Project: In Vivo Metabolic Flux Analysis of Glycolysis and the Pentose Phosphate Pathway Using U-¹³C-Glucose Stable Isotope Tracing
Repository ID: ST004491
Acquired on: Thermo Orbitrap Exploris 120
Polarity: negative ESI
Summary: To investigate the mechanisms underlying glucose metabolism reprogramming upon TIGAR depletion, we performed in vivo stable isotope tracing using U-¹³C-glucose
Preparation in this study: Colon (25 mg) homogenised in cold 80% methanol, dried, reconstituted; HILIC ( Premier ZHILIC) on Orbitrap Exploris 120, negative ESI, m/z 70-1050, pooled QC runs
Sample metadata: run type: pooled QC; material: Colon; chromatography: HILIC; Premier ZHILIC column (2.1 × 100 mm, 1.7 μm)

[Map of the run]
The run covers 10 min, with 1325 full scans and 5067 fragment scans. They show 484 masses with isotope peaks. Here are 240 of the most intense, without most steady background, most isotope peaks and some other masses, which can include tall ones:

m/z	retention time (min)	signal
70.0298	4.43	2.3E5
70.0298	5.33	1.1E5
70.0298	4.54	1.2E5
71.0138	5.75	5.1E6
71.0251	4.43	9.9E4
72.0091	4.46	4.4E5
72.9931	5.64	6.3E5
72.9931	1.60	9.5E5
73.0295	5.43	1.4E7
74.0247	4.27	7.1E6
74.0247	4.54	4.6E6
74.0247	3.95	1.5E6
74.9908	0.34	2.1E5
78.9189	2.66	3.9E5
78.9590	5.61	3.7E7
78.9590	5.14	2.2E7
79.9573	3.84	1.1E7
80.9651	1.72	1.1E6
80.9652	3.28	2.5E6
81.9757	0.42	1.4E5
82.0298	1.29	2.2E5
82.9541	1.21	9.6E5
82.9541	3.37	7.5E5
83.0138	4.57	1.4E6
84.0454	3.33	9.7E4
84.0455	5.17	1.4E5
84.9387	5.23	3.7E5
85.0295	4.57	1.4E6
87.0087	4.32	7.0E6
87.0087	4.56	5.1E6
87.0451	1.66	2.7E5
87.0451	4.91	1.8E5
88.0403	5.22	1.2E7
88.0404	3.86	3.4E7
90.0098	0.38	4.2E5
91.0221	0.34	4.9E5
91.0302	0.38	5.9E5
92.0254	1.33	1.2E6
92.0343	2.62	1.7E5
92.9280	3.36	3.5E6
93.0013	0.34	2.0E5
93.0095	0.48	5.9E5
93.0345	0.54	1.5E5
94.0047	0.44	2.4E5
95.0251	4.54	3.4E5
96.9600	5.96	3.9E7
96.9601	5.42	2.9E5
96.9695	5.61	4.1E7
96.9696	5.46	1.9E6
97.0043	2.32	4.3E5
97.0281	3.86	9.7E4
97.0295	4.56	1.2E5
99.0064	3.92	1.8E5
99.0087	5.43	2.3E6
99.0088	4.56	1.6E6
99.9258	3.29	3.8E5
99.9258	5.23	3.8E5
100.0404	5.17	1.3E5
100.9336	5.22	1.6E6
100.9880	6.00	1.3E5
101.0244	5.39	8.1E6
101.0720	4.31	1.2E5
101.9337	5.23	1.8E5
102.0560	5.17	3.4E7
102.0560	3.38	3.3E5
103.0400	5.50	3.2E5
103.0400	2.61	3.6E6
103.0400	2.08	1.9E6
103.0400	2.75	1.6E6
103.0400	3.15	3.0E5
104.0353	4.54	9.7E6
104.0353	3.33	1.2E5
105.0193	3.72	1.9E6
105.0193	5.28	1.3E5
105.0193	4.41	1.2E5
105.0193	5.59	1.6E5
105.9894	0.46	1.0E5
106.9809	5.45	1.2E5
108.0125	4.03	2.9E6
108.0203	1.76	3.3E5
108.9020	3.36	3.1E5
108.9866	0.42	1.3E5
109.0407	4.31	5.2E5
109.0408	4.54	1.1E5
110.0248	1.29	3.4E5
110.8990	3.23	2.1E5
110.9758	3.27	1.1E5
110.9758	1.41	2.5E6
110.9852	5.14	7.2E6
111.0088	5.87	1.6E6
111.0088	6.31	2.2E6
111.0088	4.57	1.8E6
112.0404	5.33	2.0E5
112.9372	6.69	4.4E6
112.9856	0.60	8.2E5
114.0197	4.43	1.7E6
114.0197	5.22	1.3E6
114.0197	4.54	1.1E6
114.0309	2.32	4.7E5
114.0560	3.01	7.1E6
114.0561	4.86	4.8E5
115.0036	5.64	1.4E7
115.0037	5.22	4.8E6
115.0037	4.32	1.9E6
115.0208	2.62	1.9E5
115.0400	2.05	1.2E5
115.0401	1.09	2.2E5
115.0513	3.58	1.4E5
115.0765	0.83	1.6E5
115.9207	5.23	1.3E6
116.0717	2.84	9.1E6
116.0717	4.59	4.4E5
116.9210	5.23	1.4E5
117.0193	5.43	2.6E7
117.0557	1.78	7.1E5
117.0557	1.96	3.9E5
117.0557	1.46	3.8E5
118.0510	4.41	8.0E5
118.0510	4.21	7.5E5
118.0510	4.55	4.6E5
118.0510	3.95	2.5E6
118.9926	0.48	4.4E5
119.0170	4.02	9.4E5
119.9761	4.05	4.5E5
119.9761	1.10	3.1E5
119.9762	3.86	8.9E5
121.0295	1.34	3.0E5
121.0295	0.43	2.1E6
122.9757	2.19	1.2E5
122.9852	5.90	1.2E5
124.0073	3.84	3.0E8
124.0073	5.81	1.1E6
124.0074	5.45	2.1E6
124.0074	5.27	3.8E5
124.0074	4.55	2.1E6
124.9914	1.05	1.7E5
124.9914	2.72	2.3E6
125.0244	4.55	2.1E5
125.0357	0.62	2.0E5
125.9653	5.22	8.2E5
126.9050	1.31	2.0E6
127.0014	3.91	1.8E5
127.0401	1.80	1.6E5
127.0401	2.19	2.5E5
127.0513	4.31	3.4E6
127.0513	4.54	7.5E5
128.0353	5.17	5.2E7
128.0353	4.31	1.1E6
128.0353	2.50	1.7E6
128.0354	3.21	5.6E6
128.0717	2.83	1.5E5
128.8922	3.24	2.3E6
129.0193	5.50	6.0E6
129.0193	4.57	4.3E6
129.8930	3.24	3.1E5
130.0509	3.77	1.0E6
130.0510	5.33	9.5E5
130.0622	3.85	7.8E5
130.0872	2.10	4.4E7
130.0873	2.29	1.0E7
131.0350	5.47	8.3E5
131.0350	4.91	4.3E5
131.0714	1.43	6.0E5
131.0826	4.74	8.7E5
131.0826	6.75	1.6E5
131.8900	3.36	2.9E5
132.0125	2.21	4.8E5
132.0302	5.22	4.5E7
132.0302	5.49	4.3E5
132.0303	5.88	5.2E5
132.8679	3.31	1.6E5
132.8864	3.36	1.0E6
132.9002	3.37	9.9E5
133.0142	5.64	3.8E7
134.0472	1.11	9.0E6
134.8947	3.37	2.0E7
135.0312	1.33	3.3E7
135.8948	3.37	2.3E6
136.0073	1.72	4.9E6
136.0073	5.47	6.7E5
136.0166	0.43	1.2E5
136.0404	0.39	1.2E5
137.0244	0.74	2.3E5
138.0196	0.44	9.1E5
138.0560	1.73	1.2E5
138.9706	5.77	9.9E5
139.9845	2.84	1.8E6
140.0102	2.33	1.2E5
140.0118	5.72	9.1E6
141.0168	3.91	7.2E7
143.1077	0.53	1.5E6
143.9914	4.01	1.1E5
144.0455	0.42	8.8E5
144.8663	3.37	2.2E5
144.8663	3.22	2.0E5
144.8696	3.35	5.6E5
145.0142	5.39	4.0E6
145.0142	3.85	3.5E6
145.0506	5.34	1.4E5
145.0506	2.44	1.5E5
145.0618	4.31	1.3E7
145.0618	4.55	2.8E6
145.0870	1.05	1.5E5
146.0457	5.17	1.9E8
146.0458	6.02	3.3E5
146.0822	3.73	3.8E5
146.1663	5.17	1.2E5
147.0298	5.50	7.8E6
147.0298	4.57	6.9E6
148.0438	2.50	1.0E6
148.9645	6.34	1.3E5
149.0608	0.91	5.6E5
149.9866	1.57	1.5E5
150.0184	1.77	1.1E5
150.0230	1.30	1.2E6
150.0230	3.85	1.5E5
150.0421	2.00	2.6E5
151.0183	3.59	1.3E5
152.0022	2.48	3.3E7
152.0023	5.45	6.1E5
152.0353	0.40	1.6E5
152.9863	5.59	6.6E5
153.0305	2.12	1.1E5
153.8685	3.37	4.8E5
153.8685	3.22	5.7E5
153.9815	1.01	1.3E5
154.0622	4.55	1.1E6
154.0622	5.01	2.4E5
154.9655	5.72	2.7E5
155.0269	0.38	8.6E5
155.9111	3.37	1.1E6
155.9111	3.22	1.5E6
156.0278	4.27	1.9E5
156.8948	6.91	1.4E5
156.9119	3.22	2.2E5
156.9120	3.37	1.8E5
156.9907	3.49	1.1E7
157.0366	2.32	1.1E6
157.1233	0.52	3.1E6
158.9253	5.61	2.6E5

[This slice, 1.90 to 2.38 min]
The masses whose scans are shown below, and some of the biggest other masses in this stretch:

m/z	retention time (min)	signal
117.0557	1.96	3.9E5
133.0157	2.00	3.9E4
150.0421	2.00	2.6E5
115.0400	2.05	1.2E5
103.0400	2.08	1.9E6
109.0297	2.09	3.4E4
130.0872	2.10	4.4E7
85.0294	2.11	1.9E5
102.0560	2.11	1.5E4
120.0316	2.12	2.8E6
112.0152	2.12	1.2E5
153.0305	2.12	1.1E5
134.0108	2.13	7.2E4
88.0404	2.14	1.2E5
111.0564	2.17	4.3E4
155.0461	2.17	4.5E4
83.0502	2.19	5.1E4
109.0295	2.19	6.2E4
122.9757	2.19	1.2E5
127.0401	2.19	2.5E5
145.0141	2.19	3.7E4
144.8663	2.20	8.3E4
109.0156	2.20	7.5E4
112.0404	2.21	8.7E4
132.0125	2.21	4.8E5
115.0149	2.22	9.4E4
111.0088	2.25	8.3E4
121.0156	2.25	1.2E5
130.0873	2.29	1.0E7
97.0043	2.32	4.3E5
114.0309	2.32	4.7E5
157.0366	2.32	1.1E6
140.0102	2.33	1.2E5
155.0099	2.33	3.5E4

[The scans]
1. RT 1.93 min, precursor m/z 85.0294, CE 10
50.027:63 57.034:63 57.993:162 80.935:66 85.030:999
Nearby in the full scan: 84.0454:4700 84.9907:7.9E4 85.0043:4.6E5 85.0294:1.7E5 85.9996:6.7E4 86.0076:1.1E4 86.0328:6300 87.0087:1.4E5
Likely formula C4H6O2 ([M-H]-, ion C4H5O2-). The spectrum may be mixed.

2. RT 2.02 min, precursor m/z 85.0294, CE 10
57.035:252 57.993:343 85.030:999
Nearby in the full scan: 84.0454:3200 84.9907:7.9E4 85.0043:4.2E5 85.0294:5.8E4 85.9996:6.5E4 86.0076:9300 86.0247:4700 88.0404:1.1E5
Likely formula C4H6O2 ([M-H]-, ion C4H5O2-). The spectrum may be mixed.

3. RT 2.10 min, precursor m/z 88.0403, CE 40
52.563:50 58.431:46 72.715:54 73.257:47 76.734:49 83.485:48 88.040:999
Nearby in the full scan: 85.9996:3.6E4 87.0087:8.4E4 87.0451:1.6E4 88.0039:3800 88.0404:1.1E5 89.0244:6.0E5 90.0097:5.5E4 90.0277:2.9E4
Composition C3H6NO2-; not identified further. This scan alone may not settle the call.

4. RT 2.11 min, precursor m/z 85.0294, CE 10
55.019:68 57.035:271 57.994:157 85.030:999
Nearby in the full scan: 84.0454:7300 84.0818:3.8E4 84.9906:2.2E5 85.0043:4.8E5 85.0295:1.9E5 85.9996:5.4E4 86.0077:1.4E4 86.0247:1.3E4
Assigned ions: 57.035 C3H5O-, 55.019 C3H3O-. Likely formula C4H6O2 ([M-H]-, ion C4H5O2-).
Chance of each structure for C4H6O2 [M-H]-:
- Methacrylic acid, C=C(C)C(=O)O 32%
- Crotonic acid, CC=CC(=O)O 14%
- not listed 54%

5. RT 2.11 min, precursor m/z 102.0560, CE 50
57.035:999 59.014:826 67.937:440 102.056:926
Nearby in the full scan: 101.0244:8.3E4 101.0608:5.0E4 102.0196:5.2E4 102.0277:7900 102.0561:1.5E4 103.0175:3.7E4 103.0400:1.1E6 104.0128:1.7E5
Peaks explained: 59.014 C2H3O2-, 57.035 C3H5O-. Likely formula C4H9NO2 ([M-H]-, ion C4H8NO2-).

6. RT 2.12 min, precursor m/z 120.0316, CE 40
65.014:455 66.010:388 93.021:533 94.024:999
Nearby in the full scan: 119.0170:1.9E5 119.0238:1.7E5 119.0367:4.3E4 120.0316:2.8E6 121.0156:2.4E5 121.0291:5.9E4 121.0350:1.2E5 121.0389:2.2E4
Likely formula C4H3N5 ([M-H]-, ion C4H2N5-).
Chance of each structure for C4H3N5 [M-H]-:
- 2H-triazolo[4,5-d]pyrimidine, c1ncc2n[nH]nc2n1 7%
- 7H-imidazo[4,5-e][1,2,4]triazine, c1nnc2[nH]cnc2n1 6%
- 5H-imidazo[4,5-d]triazine, c1nc2nnncc2[nH]1 4%
- not listed 83%

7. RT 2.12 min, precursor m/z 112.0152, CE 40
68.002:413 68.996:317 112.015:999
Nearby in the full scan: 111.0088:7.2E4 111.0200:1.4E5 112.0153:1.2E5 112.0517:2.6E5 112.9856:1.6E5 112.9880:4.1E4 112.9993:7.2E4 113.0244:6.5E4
Likely formula C3H3N3O2 ([M-H]-, ion C3H2N3O2-). The spectrum may be mixed.

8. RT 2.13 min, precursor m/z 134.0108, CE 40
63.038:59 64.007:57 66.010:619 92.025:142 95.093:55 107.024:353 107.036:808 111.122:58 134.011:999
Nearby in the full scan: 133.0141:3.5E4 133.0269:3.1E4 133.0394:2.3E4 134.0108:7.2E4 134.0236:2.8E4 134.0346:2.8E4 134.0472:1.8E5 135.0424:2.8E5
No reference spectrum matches. No confident formula. The spectrum may be mixed.

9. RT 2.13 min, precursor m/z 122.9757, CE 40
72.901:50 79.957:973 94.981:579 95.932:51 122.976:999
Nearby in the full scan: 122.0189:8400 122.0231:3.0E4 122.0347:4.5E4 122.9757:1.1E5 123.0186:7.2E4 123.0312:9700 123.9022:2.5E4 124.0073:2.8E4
Composition C2H3O4S-; not identified further.

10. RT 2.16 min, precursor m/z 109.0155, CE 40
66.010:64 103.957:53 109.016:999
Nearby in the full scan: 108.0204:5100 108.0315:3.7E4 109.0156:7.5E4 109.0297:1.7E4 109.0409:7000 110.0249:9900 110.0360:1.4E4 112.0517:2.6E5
Likely formula C3H2N4O ([M-H]-, ion C3HN4O-). This scan alone may not settle the call.

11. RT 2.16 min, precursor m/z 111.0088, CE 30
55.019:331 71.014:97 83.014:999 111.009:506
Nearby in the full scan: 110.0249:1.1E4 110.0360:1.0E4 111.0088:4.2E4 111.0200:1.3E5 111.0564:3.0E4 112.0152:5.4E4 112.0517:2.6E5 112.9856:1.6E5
Assigned product ions: 83.014 C4H3O2-, 55.019 C3H3O-. Likely formula C5H4O3 ([M-H]-, ion C5H3O3-).
Chance of each structure for C5H4O3 [M-H]-:
- 3-hydroxy-2H-pyran-2-one, O=c1occcc1O 33%
- 3-Hydroxy-4H-pyran-4-one, O=c1ccocc1O 5%
- not listed 62%

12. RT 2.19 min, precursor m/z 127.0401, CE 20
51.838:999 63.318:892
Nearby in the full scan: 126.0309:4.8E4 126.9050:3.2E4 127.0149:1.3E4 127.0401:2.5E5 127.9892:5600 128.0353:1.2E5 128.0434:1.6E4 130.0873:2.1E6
Composition C6H7O3-; not identified further. This scan alone may not settle the call. Much of the strong signal is not assigned to this ion.

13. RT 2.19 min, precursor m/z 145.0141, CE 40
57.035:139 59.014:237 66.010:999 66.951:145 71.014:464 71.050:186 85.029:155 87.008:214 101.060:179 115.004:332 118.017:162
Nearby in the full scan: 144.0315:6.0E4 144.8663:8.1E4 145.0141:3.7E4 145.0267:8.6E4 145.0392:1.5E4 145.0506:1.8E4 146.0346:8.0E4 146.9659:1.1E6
Peaks explained: 115.004 C4H3O4-, 71.014 C3H3O2-, 59.014 C2H3O2-. Composition C5H5O5-; not identified further. The spectrum may be mixed.

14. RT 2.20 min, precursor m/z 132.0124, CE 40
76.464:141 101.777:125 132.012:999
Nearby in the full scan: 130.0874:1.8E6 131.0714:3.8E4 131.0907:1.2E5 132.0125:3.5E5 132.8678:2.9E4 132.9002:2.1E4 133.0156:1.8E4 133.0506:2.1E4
Tentative composition C4H6NO2S-. Another ion of the same compound would help confirm this.

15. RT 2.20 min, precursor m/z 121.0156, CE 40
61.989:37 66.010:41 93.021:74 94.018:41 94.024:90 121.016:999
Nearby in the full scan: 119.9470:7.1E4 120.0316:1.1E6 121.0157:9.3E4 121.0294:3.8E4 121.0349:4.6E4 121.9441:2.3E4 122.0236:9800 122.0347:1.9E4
Tentative composition C4HN4O-. The spectrum may be mixed.

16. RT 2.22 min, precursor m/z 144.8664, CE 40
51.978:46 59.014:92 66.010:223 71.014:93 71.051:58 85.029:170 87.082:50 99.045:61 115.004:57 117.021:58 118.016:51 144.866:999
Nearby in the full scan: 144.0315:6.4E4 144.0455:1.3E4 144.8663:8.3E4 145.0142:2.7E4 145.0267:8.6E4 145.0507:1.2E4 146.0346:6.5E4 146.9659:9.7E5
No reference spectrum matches. No confident formula. The spectrum may be mixed.

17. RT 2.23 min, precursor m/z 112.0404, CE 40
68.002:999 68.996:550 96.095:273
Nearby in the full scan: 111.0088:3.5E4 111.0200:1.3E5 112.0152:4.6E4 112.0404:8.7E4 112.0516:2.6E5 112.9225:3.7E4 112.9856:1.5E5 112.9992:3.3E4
Tentative composition C5H6NO2-. The spectrum may be mixed.

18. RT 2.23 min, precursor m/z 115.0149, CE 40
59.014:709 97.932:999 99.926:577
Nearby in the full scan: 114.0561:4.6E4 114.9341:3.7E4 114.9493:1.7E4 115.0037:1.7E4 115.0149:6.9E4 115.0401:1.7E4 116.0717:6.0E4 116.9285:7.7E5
Tentative composition C3H3N2O3-. The spectrum may be mixed.

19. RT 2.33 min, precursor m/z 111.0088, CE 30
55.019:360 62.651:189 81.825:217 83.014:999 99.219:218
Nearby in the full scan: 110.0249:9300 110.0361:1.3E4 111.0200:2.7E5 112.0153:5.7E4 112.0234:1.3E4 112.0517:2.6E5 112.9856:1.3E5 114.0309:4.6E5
Fragments: 83.014 C4H3O2-, 55.019 C3H3O-. Likely formula C5H4O3 ([M-H]-, ion C5H3O3-). The spectrum may be mixed.
Chance of each structure for C5H4O3 [M-H]-:
- 3-hydroxy-2H-pyran-2-one, O=c1occcc1O 13%
- 2-hydroxyfuran-3-carbaldehyde, O=Cc1ccoc1O 6%
- 5-hydroxyfuran-2-carbaldehyde, O=Cc1ccc(O)o1 6%
- 3-hydroxyfuran-2-carbaldehyde, O=Cc1occc1O 4%
- 5-hydroxycyclopent-3-ene-1,2-dione, O=C1C=CC(O)C1=O (in silico) 4%
- not listed 67%

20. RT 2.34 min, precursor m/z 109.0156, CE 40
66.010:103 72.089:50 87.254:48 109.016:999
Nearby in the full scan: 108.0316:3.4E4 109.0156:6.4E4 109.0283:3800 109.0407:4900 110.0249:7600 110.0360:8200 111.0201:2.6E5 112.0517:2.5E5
Likely formula C3H2N4O ([M-H]-, ion C3HN4O-). This scan alone may not settle the call.

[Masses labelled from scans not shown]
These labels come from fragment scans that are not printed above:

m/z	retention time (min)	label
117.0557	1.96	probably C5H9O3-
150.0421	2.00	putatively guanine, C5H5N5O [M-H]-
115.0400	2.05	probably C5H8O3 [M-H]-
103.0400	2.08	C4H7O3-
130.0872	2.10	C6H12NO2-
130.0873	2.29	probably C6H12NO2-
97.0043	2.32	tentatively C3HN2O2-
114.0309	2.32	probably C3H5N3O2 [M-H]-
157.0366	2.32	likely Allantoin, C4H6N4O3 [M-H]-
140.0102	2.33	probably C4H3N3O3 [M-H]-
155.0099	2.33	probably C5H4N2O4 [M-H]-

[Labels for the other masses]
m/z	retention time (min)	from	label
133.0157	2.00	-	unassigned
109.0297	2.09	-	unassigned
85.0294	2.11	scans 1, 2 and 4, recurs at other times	probably C4H6O2 [M-H]- (the spectrum may be mixed) (perhaps background, or a peak's tail)
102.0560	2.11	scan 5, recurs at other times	probably C4H9NO2 [M-H]- (perhaps background, or a peak's tail)
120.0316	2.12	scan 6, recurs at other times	probably C4H3N5 [M-H]- (perhaps background, or a peak's tail)
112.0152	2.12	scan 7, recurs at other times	probably C3H3N3O2 [M-H]- (the spectrum may be mixed) (perhaps background, or a peak's tail)
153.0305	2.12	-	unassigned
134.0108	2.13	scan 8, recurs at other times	unassigned (perhaps background, or a peak's tail)
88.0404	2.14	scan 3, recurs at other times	probably C3H6NO2- (perhaps background, or a peak's tail)
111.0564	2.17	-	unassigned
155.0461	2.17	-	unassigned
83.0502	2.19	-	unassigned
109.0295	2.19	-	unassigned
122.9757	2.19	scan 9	C2H3O4S-
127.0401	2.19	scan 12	probably C6H7O3- (the spectrum may be mixed)
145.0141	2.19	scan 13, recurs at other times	probably C5H5O5- (the spectrum may be mixed) (perhaps background, or a peak's tail)
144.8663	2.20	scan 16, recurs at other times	unassigned (perhaps background, or a peak's tail)
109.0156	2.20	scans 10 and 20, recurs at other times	probably C3H2N4O [M-H]- (perhaps background, or a peak's tail)
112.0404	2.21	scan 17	tentatively C5H6NO2- (the spectrum may be mixed)
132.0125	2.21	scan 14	tentatively C4H6NO2S-
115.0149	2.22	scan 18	tentatively C3H3N2O3- (the spectrum may be mixed)
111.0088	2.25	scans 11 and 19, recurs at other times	probably C5H4O3 [M-H]- (perhaps background, or a peak's tail)
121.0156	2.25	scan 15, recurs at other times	tentatively C4HN4O- (the spectrum may be mixed) (perhaps background, or a peak's tail)